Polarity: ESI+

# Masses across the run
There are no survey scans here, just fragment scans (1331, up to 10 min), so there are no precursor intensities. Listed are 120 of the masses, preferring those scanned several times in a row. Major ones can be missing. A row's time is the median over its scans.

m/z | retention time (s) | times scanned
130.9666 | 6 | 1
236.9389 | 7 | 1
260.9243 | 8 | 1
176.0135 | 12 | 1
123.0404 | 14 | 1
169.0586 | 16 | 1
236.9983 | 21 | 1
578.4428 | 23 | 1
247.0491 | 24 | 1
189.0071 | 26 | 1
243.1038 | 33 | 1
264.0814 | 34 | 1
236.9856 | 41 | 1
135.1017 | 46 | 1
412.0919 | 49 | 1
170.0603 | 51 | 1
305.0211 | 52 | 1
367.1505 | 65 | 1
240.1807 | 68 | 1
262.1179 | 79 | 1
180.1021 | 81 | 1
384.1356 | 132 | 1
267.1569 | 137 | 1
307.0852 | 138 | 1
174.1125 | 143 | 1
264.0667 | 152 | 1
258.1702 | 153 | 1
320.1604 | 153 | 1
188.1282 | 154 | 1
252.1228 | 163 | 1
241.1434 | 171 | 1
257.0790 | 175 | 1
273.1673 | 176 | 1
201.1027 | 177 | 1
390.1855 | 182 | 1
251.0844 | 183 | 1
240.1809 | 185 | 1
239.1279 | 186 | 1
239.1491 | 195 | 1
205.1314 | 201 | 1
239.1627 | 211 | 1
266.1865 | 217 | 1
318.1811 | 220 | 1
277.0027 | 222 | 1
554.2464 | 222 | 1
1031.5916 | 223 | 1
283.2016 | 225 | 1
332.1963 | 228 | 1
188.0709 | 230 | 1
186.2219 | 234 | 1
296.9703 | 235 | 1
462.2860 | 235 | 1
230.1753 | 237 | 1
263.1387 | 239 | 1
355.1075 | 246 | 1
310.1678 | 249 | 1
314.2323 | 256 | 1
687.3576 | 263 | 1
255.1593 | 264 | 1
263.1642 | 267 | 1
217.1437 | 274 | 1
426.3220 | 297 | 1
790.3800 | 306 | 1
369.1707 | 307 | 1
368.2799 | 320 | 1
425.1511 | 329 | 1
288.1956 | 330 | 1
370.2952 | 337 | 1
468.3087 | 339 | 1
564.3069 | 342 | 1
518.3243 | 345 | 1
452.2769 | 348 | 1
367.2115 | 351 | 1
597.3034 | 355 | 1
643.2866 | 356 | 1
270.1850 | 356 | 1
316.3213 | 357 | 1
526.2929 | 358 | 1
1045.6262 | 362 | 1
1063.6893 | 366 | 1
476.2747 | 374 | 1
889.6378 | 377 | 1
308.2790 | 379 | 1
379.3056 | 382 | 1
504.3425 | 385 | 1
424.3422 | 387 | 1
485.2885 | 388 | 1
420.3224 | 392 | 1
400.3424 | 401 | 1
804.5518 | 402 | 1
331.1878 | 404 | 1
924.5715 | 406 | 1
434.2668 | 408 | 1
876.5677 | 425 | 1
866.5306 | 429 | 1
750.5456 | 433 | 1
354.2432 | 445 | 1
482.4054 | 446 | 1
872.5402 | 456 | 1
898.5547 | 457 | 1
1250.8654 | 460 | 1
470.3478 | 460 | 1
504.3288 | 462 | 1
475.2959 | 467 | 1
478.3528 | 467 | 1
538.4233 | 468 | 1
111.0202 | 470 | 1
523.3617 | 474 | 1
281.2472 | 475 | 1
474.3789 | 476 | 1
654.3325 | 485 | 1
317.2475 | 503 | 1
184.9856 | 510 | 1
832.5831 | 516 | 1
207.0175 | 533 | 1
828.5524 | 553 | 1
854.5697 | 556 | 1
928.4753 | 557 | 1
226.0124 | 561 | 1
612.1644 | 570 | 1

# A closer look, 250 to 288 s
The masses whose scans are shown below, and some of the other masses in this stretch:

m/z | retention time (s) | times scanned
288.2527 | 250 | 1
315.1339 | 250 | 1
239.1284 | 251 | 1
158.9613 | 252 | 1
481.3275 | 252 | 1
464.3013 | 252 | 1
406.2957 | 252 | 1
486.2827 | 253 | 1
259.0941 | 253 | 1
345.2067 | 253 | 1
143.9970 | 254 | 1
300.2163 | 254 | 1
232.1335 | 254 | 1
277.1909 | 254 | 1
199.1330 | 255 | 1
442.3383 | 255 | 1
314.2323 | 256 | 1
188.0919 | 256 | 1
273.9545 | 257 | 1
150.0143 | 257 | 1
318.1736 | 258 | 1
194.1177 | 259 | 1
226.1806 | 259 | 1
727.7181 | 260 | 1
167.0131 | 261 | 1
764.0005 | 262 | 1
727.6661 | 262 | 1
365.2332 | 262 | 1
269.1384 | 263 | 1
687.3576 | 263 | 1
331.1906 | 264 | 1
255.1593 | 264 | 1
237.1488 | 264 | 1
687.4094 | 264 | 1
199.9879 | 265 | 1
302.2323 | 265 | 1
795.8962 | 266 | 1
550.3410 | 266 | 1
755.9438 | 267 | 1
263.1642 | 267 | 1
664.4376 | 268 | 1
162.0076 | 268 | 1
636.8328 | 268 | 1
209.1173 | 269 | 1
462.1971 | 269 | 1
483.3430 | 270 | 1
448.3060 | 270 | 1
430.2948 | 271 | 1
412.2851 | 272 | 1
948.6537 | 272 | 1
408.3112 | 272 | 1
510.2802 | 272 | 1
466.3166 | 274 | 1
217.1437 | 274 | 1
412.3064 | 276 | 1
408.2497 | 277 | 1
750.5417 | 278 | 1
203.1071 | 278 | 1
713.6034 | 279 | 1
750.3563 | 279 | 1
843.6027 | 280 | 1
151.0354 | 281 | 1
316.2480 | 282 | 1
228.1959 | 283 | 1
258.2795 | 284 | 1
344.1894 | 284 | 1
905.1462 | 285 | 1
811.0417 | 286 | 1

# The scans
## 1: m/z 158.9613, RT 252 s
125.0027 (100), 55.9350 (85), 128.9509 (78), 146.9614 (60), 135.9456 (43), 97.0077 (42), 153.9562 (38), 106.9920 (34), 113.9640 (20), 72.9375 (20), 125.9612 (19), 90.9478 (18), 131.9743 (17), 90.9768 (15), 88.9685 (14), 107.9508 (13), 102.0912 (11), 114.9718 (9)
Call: Likely salt cluster ion. (p = 0.80)

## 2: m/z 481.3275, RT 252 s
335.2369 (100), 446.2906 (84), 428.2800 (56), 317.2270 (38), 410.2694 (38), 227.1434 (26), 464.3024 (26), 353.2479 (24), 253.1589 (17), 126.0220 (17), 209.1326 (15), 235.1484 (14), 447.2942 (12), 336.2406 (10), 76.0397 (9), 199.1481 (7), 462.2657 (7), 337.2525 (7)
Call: [M+NH4]+ of C26H41NO6; best candidate, uncertain: 7-oxo-glycodeoxycholate, CC(CCC(=O)NCC(=O)O)C1CCC2C3C(=O)CC4CC(O)CCC4(C)C3CC(O)C12C. (p = 0.60). Class: Steroids and steroid derivatives.
Possible structures for C26H41NO6 [M+NH4]+ (probability):
  60% 7-oxo-glycodeoxycholate, CC(CCC(=O)NCC(=O)O)C1CCC2C3C(=O)CC4CC(O)CCC4(C)C3CC(O)C12C
  40% not listed
Peak assignments:
  76.0397 = C2H6NO2+
  199.1481 = C15H19+
  209.1326 = C16H17+
  227.1434 = C16H19O+
  235.1484 = C18H19+
  253.1589 = C18H21O+
  317.2270 = C24H29+
  335.2369 = C24H31O+
  337.2525 = C24H33O+
  353.2479 = C24H33O2+
  410.2694 = C26H36NO3+
  428.2800 = C26H38NO4+ loss of 2 H2O + NH3
  446.2906 = C26H40NO5+ loss of H2O + NH3
  464.3024 = C26H42NO6+ loss of NH3

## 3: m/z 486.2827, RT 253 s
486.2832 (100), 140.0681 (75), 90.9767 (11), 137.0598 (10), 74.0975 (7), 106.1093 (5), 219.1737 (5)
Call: Elutes with scan 2, and the two masses fit one molecule, C26H41NO6, as [M+NH4]+ there and [M+Na]+ here. So this ion is probably C26H41NNaO6+.
Peak assignments:
  74.0975 = C4H12N+
  137.0598 = C8H9O2+
  140.0681 = C5H11NNaO2+
  219.1737 = C15H23O+
  486.2832 = C26H41NNaO6+ precursor

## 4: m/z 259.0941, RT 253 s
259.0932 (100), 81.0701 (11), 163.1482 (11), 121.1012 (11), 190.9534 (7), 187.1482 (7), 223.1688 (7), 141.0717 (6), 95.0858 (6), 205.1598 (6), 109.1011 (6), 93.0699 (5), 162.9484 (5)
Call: Best ion formula, uncertain: C13H16NaO4+. This ion alone may not settle the call.

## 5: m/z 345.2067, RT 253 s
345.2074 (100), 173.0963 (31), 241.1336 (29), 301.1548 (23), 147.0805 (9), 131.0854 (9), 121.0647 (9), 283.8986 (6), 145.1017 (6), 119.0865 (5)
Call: C21H29O4+; most likely C21H28O4 as [M+H]+. No structure assigned. (p = 0.70). Class: Steroids and steroid derivatives.
Possible structures for C21H28O4 [M+H]+ (probability):
  40% Deprodone, CC(=O)C1(O)CCC2C3CCC4=CC(=O)C=CC4(C)C3C(O)CC21C
  8% CC(=O)C1CCC2C3CCC4=CC(=O)C=CC4(C)C3C(O)CC12CO
  6% CC1CC2C3CCC4=CC(=O)C=CC4(C)C3C(O)CC2(C)C1C(=O)O
  3% CC12C=CC(=O)C=C1CCC1C2C(O)CC2(C)C1CCC2(C)C(=O)O
  43% not listed
Peak assignments:
  119.0865 = C9H11+
  121.0647 = C8H9O+
  131.0854 = C10H11+
  145.1017 = C11H13+
  147.0805 = C10H11O+
  173.0963 = C12H13O+
  345.2074 = C21H29O4+ precursor

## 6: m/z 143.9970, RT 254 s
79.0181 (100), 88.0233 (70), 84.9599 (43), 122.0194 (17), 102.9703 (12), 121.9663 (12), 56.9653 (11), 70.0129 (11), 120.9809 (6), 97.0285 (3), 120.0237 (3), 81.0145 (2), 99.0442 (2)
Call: Likely inorganic or metal-containing ion. This scan alone may not settle the call. (p = 0.78)

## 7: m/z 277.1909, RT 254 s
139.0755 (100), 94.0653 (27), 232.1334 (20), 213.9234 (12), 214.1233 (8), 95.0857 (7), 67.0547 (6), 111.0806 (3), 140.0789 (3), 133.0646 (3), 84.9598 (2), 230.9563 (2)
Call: Mass differences fit C2H7N to 232.1334. Formula candidates: C16H25N2O2+ 0.79. Top candidate: [M+H]+ of C16H24N2O2. If C16H25N2O2+: fragment formulas: 232.1334 C14H18NO2+, 214.1233 C14H16NO+, 139.0755 C8H11O2+, 95.0857 C7H11+, 94.0653 C6H8N+, 67.0547 C5H7+. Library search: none.

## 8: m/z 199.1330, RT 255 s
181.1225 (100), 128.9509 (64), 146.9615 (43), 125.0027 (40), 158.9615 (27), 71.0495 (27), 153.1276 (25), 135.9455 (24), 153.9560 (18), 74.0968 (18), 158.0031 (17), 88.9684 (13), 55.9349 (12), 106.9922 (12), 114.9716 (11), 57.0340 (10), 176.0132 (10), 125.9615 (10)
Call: Best ion formula, uncertain: C11H19O3+. Much of the strong signal is not assigned to this ion.

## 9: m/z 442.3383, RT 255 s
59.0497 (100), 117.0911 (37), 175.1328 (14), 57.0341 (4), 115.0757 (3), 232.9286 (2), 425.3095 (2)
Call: [M+NH4]+ of C21H44O8, probably PPG (7), CC(O)COC(C)COC(C)COC(C)COC(C)COC(C)COC(C)CO. (p = 0.86). Class: Organooxygen compounds.
Possible structures for C21H44O8 [M+NH4]+ (probability):
  86% PPG (7), CC(O)COC(C)COC(C)COC(C)COC(C)COC(C)COC(C)CO
  3% CC(O)COCC(C)OCC(C)OCC(C)OCC(C)OCC(C)OCC(C)O
  11% not listed
Peak assignments:
  59.0497 = C3H7O+
  117.0911 = C6H13O2+
  175.1328 = C9H19O3+

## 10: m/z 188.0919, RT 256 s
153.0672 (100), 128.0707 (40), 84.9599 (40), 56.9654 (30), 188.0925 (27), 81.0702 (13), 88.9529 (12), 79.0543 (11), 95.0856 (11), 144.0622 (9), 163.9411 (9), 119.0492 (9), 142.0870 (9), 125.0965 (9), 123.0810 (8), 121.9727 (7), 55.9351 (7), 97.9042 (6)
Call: The ion is C8H14NO4+. This scan alone may not settle the call. Much of the strong signal is not assigned to this ion.

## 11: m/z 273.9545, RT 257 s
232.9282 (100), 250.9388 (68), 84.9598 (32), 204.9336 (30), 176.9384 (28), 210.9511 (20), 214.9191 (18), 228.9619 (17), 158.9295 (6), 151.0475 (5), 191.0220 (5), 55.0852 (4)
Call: Likely inorganic or metal-containing ion. (p = 0.80)

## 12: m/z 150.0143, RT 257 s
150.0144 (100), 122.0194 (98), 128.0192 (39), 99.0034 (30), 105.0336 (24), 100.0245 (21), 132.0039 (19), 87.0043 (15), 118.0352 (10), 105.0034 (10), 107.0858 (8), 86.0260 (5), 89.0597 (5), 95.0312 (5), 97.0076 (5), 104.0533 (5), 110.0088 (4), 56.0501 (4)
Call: Reads as magnesium adduct ion (MgC4H7O3Na+). (p = 0.51)

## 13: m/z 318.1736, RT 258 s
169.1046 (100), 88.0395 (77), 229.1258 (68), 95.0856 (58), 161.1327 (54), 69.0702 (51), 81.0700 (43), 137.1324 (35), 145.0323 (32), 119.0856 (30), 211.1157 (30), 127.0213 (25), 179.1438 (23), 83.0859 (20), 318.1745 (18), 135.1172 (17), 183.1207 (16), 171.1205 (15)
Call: C15H28NO4S+; most likely C15H27NO4S as [M+H]+. No structure assigned. (p = 0.75). Class: Carboxylic acids and derivatives.
Possible structures for C15H27NO4S [M+H]+ (probability):
  5% CCCCCCC=CCC(CC(=O)O)SCC(N)C(=O)O (in silico)
  5% CCCCCCCC1CC(SCC(N)C(=O)O)CC(=O)O1 (in silico)
  90% not listed
Peak assignments:
  69.0702 = C5H9+
  81.0700 = C6H9+
  83.0859 = C6H11+
  88.0395 = C3H6NO2+
  95.0856 = C7H11+
  119.0856 = C9H11+
  127.0213 = C6H7OS+
  135.1172 = C10H15+
  137.1324 = C10H17+
  145.0323 = C6H9O2S+
  161.1327 = C12H17+
  169.1046 = C10H17S+
  171.1205 = C10H19S+
  179.1438 = C12H19O+
  183.1207 = C11H19S+
  211.1157 = C12H19OS+
  229.1258 = C12H21O2S+ loss of C3H7NO2
  318.1745 = C15H28NO4S+ precursor

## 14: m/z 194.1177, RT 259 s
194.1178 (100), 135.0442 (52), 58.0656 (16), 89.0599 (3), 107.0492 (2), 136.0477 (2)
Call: [M]+ of C11H16NO2; best candidate, uncertain: (4-carboxyphenyl)methyl-trimethylazanium, C[N+](C)(C)Cc1ccc(C(=O)O)cc1. (p = 0.58).
Possible structures for C11H16NO2 [M]+ (probability):
  58% (4-carboxyphenyl)methyl-trimethylazanium, C[N+](C)(C)Cc1ccc(C(=O)O)cc1
  6% (3-carboxyphenyl)methyl-trimethylazanium, C[N+](C)(C)Cc1cccc(C(=O)O)c1
  36% not listed
Peak assignments:
  58.0656 = C3H8N+
  107.0492 = C7H7O+ loss of C4H9NO
  135.0442 = C8H7O2+ loss of C3H9N
  194.1178 = C11H16NO2+ precursor

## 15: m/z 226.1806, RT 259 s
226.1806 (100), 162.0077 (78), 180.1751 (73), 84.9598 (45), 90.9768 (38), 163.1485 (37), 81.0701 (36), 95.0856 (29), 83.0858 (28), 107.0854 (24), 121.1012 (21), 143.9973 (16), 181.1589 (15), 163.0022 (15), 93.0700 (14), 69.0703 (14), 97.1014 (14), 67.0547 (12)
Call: Best ion formula, uncertain: C13H24NO2+. (p = 0.80).
Peak assignments:
  67.0547 = C5H7+
  69.0703 = C5H9+
  81.0701 = C6H9+
  83.0858 = C6H11+
  93.0700 = C7H9+
  95.0856 = C7H11+
  97.1014 = C7H13+
  107.0854 = C8H11+
  121.1012 = C9H13+
  163.1485 = C12H19+ loss of CH5NO2
  180.1751 = C12H22N+ loss of CH2O2
  181.1589 = C12H21O+ loss of CH3NO
  226.1806 = C13H24NO2+ precursor

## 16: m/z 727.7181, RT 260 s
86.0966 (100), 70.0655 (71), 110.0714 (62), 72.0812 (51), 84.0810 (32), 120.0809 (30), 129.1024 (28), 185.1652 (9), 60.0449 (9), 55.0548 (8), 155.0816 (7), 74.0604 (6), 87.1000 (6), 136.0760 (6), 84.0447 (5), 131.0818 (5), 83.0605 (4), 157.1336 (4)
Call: Low-mass fragments fit 155.0816 C7H11N2O2+, 136.0760 C8H10NO+, 131.0818 C5H11N2O2+, 129.1024 C6H13N2O+, 120.0809 C8H10N+, 110.0714 C5H8N3+, 86.0966 C5H12N+, 84.0810 C5H10N+, 84.0447 C4H6NO+, 74.0604 C3H8NO+, 72.0812 C4H10N+, 70.0655 C4H8N+, 60.0449 C2H6NO+, 55.0548 C4H7+. No confident formula. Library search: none.

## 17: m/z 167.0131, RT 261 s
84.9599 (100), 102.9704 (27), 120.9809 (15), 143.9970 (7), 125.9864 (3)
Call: Likely inorganic or metal-containing ion. (p = 0.80)

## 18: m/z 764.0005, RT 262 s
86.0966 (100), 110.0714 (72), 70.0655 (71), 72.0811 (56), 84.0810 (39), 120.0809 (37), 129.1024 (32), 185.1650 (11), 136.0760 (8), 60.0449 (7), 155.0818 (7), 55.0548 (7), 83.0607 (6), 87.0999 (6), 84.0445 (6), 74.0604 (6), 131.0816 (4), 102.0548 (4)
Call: Low-mass fragments fit 155.0818 C7H11N2O2+, 136.0760 C8H10NO+, 129.1024 C6H13N2O+, 120.0809 C8H10N+, 110.0714 C5H8N3+, 86.0966 C5H12N+, 84.0810 C5H10N+, 84.0445 C4H6NO+, 83.0607 C4H7N2+, 74.0604 C3H8NO+, 72.0811 C4H10N+, 70.0655 C4H8N+, 60.0449 C2H6NO+, 55.0548 C4H7+. No confident formula. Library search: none.

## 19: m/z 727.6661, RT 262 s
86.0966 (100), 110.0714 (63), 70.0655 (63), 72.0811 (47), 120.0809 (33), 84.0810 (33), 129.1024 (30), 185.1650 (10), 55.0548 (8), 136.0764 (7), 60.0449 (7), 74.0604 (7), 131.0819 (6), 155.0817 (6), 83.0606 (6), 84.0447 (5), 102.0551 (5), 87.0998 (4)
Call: Low-mass fragments fit 155.0817 C7H11N2O2+, 136.0764 C8H10NO+, 131.0819 C5H11N2O2+, 129.1024 C6H13N2O+, 120.0809 C8H10N+, 110.0714 C5H8N3+, 86.0966 C5H12N+, 84.0810 C5H10N+, 84.0447 C4H6NO+, 83.0606 C4H7N2+, 74.0604 C3H8NO+, 72.0811 C4H10N+, 70.0655 C4H8N+, 60.0449 C2H6NO+, 55.0548 C4H7+. No confident formula. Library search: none.

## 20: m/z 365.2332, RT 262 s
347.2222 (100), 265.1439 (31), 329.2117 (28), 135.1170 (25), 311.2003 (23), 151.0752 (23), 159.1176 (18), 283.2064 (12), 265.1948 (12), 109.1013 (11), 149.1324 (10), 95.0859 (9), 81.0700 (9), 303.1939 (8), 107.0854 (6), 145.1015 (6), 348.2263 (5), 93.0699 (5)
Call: C21H33O5+; most likely C21H32O5 as [M+H]+. No structure assigned. (p = 0.82). Class: Steroids and steroid derivatives.
Peak assignments:
  81.0700 = C6H9+
  93.0699 = C7H9+
  95.0859 = C7H11+
  107.0854 = C8H11+
  109.1013 = C8H13+
  135.1170 = C10H15+
  145.1015 = C11H13+
  149.1324 = C11H17+
  151.0752 = C9H11O2+
  159.1176 = C12H15+
  265.1439 = C15H21O4+
  265.1948 = C20H25+
  283.2064 = C20H27O+
  311.2003 = C21H27O2+ loss of 3 H2O
  329.2117 = C21H29O3+ loss of 2 H2O
  347.2222 = C21H31O4+ loss of H2O

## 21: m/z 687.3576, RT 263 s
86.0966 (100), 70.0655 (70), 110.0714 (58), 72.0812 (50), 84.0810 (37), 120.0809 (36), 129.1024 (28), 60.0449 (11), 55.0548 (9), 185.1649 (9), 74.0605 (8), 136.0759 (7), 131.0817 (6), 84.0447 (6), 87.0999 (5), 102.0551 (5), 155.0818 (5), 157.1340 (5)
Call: Low-mass fragments fit 155.0818 C7H11N2O2+, 136.0759 C8H10NO+, 131.0817 C5H11N2O2+, 129.1024 C6H13N2O+, 120.0809 C8H10N+, 110.0714 C5H8N3+, 102.0551 C4H8NO2+, 86.0966 C5H12N+, 84.0810 C5H10N+, 84.0447 C4H6NO+, 74.0605 C3H8NO+, 72.0812 C4H10N+, 70.0655 C4H8N+, 60.0449 C2H6NO+, 55.0548 C4H7+. No confident formula. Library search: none.

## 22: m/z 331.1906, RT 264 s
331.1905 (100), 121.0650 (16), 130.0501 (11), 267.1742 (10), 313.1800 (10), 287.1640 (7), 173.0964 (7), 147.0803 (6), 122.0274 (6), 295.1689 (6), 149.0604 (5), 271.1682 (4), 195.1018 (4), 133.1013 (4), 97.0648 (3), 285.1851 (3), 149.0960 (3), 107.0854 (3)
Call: C20H27O4+; most likely C20H26O4 as [M+H]+. No structure assigned. (p = 0.90).
Possible structures for C20H26O4 [M+H]+ (probability):
  17% CC12CCC(=O)C=C1CCC1C2C(=O)CC2(C)C(C(=O)O)CCC12 (in silico)
  4% CC12C=CC(=O)CC1=CCC1C2CCC2(C)C1CCC2(O)C(=O)O
  79% not listed
Peak assignments:
  97.0648 = C6H9O+
  107.0854 = C8H11+
  121.0650 = C8H9O+
  133.1013 = C10H13+
  147.0803 = C10H11O+
  149.0604 = C9H9O2+
  149.0960 = C10H13O+
  173.0964 = C12H13O+
  195.1018 = C11H15O3+
  267.1742 = C19H23O+ loss of CH2O2 + H2O
  285.1851 = C19H25O2+ loss of CH2O2
  287.1640 = C18H23O3+ loss of C2H4O
  295.1689 = C20H23O2+ loss of 2 H2O
  313.1800 = C20H25O3+ loss of H2O
  331.1905 = C20H27O4+ precursor

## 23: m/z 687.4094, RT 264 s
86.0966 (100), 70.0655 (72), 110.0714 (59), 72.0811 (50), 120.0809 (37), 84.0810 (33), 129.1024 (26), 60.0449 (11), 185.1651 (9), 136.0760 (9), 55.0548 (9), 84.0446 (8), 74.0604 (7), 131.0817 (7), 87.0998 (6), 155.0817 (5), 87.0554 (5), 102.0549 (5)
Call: Low-mass fragments fit 155.0817 C7H11N2O2+, 136.0760 C8H10NO+, 131.0817 C5H11N2O2+, 129.1024 C6H13N2O+, 120.0809 C8H10N+, 110.0714 C5H8N3+, 87.0554 C3H7N2O+, 86.0966 C5H12N+, 84.0810 C5H10N+, 84.0446 C4H6NO+, 74.0604 C3H8NO+, 72.0811 C4H10N+, 70.0655 C4H8N+, 60.0449 C2H6NO+, 55.0548 C4H7+. No confident formula. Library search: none.

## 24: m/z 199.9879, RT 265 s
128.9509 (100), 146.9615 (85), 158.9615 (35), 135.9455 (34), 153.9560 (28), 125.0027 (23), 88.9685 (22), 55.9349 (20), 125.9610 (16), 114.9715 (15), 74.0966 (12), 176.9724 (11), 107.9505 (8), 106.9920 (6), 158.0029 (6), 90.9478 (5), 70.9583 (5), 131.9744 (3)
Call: Likely inorganic or metal-containing ion. (p = 0.80)

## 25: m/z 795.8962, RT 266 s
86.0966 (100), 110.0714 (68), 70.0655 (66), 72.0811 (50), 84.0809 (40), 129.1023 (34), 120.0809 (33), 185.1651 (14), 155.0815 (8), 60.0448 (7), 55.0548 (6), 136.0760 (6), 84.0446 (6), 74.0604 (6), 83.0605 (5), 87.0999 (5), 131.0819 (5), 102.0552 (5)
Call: Low-mass fragments fit 155.0815 C7H11N2O2+, 136.0760 C8H10NO+, 129.1023 C6H13N2O+, 120.0809 C8H10N+, 110.0714 C5H8N3+, 86.0966 C5H12N+, 84.0809 C5H10N+, 84.0446 C4H6NO+, 83.0605 C4H7N2+, 74.0604 C3H8NO+, 72.0811 C4H10N+, 70.0655 C4H8N+, 60.0448 C2H6NO+, 55.0548 C4H7+. No confident formula. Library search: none.

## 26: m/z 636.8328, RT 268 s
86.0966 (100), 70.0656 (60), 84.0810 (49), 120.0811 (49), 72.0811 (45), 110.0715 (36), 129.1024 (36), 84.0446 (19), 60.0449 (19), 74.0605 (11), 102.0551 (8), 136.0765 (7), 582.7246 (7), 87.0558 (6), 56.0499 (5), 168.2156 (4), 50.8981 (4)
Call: Low-mass fragments fit 129.1024 C6H13N2O+, 120.0811 C8H10N+, 110.0715 C5H8N3+, 102.0551 C4H8NO2+, 87.0558 C3H7N2O+, 86.0966 C5H12N+, 84.0810 C5H10N+, 84.0446 C4H6NO+, 74.0605 C3H8NO+, 72.0811 C4H10N+, 70.0656 C4H8N+, 60.0449 C2H6NO+, 56.0499 C3H6N+. No confident formula. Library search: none.

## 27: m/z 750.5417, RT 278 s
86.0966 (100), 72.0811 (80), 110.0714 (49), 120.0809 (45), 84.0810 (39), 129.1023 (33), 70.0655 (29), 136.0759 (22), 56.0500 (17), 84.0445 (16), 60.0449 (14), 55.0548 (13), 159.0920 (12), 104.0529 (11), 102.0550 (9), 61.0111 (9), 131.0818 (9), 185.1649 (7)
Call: Low-mass fragments fit 159.0920 C10H11N2+, 136.0759 C8H10NO+, 131.0818 C5H11N2O2+, 129.1023 C6H13N2O+, 120.0809 C8H10N+, 110.0714 C5H8N3+, 102.0550 C4H8NO2+, 86.0966 C5H12N+, 84.0810 C5H10N+, 84.0445 C4H6NO+, 72.0811 C4H10N+, 70.0655 C4H8N+, 60.0449 C2H6NO+, 56.0500 C3H6N+, 55.0548 C4H7+. Formula candidates: C45H72N3O6+ 0.17. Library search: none.

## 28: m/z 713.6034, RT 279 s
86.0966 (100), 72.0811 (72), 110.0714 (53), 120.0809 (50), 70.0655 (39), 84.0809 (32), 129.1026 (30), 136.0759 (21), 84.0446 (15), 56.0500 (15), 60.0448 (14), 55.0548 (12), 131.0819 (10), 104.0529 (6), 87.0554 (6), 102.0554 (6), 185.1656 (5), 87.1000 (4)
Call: Low-mass fragments fit 136.0759 C8H10NO+, 131.0819 C5H11N2O2+, 129.1026 C6H13N2O+, 120.0809 C8H10N+, 110.0714 C5H8N3+, 102.0554 C4H8NO2+, 87.0554 C3H7N2O+, 86.0966 C5H12N+, 84.0809 C5H10N+, 84.0446 C4H6NO+, 72.0811 C4H10N+, 70.0655 C4H8N+, 60.0448 C2H6NO+, 56.0500 C3H6N+, 55.0548 C4H7+. No confident formula. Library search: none.

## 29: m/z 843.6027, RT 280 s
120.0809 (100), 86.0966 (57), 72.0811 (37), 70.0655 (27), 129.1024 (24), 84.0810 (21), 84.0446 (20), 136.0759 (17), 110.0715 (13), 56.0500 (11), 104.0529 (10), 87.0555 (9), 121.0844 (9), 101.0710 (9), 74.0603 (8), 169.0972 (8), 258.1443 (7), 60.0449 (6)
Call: Low-mass fragments fit 169.0972 C8H13N2O2+, 136.0759 C8H10NO+, 129.1024 C6H13N2O+, 120.0809 C8H10N+, 110.0715 C5H8N3+, 101.0710 C4H9N2O+, 87.0555 C3H7N2O+, 86.0966 C5H12N+, 84.0810 C5H10N+, 84.0446 C4H6NO+, 74.0603 C3H8NO+, 72.0811 C4H10N+, 70.0655 C4H8N+, 60.0449 C2H6NO+, 56.0500 C3H6N+. No confident formula. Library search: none.

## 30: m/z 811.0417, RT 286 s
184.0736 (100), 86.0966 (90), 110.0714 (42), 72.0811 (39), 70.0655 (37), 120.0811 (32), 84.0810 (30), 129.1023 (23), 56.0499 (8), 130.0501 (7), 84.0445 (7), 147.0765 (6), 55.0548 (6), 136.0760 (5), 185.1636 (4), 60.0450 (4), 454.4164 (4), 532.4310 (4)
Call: Low-mass fragments fit 147.0765 C5H11N2O3+, 136.0760 C8H10NO+, 130.0501 C5H8NO3+, 129.1023 C6H13N2O+, 120.0811 C8H10N+, 110.0714 C5H8N3+, 86.0966 C5H12N+, 84.0810 C5H10N+, 84.0445 C4H6NO+, 72.0811 C4H10N+, 70.0655 C4H8N+, 56.0499 C3H6N+, 55.0548 C4H7+. No confident formula. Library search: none.

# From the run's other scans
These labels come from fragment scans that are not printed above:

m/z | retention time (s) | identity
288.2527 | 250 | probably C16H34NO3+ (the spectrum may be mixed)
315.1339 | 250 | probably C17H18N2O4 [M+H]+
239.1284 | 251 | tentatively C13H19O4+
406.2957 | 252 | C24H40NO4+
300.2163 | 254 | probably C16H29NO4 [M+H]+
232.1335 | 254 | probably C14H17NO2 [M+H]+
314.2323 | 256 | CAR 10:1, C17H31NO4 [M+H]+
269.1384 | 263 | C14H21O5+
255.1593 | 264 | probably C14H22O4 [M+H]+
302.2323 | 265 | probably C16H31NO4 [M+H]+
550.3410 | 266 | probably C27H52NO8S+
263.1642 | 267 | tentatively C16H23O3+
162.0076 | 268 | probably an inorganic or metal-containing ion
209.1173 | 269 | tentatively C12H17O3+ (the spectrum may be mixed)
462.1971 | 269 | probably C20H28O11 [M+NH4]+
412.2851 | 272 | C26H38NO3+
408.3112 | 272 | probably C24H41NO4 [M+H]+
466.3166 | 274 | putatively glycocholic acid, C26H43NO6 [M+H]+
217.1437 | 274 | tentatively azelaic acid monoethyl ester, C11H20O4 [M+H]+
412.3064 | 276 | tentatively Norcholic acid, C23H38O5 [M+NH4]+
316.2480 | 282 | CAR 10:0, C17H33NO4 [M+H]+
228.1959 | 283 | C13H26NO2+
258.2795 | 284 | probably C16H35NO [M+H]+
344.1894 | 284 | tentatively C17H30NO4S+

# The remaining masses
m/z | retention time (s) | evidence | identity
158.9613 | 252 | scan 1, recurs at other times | probably a salt cluster ion (perhaps background, or a peak's tail)
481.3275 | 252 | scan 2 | tentatively 7-oxo-glycodeoxycholate, C26H41NO6 [M+NH4]+
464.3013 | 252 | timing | probably [M+H]+ of the molecule that gives 481.3275 (tentatively 7-oxo-glycodeoxycholate)
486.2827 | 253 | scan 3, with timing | probably [M+Na]+ of the molecule that gives 481.3275 (tentatively 7-oxo-glycodeoxycholate)
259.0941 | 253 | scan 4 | tentatively C13H16NaO4+
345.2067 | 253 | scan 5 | probably C21H28O4 [M+H]+
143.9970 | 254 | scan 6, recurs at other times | probably an inorganic or metal-containing ion (perhaps background, or a peak's tail)
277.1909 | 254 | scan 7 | unknown
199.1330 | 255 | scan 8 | tentatively C11H19O3+ (the spectrum may be mixed)
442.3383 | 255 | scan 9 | likely PPG (7), C21H44O8 [M+NH4]+, usually a lab contaminant
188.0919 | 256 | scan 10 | probably C8H14NO4+ (the spectrum may be mixed)
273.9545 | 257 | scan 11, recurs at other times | probably an inorganic or metal-containing ion (perhaps background, or a peak's tail)
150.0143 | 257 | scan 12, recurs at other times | probably a magnesium adduct ion (perhaps background, or a peak's tail)
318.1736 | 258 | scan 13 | probably C15H27NO4S [M+H]+
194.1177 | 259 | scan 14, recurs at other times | tentatively (4-carboxyphenyl)methyl-trimethylazanium, C11H16NO2 [M]+, usually a lab contaminant (perhaps background, or a peak's tail)
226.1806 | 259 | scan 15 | tentatively C13H24NO2+
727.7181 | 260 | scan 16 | unknown
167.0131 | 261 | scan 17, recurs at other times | probably an inorganic or metal-containing ion (perhaps background, or a peak's tail)
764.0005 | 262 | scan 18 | unknown
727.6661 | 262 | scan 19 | unknown
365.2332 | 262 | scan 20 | probably C21H32O5 [M+H]+
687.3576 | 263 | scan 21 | unknown
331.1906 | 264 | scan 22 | probably C20H26O4 [M+H]+
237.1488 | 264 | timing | probably [M+H-H2O]+ of the molecule that gives 255.1593 (C14H22O4)
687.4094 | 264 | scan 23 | unknown
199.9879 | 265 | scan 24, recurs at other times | probably an inorganic or metal-containing ion (perhaps background, or a peak's tail)
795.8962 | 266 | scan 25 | unknown
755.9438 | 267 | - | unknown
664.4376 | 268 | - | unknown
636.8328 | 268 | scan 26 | unknown
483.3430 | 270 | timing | probably [M+NH4]+ of the molecule that gives 466.3166 (putatively glycocholic acid)
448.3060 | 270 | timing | probably [M+H-H2O]+ of the molecule that gives 466.3166 (putatively glycocholic acid)
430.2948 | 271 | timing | probably [M+H-2H2O]+ of the molecule that gives 466.3166 (putatively glycocholic acid)
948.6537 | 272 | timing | probably [2M+NH4]+ of the molecule that gives 466.3166 (putatively glycocholic acid)
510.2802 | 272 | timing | probably [M+2Na-H]+ of the molecule that gives 466.3166 (putatively glycocholic acid)
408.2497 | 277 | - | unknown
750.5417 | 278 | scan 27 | unknown
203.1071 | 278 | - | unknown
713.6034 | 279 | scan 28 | unknown
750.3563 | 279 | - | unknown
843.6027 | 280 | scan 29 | unknown
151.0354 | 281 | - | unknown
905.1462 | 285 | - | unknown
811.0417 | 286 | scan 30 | unknown

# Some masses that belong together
- At 252 s, 3 masses probably come from one molecule, tentatively 7-oxo-glycodeoxycholate (C26H41NO6): 481.3275 [M+NH4]+, 464.3013 [M+H]+ and 486.2827 [M+Na]+.
- At 264 s, 2 masses probably come from one molecule, C14H22O4: 255.1593 [M+H]+ and 237.1488 [M+H-H2O]+.
- At 274 s, 6 masses probably come from one molecule, putatively glycocholic acid (C26H43NO6): 466.3166 [M+H]+, 483.3430 [M+NH4]+, 448.3060 [M+H-H2O]+, 430.2948 [M+H-2H2O]+, 510.2802 [M+2Na-H]+ and 948.6537 [2M+NH4]+.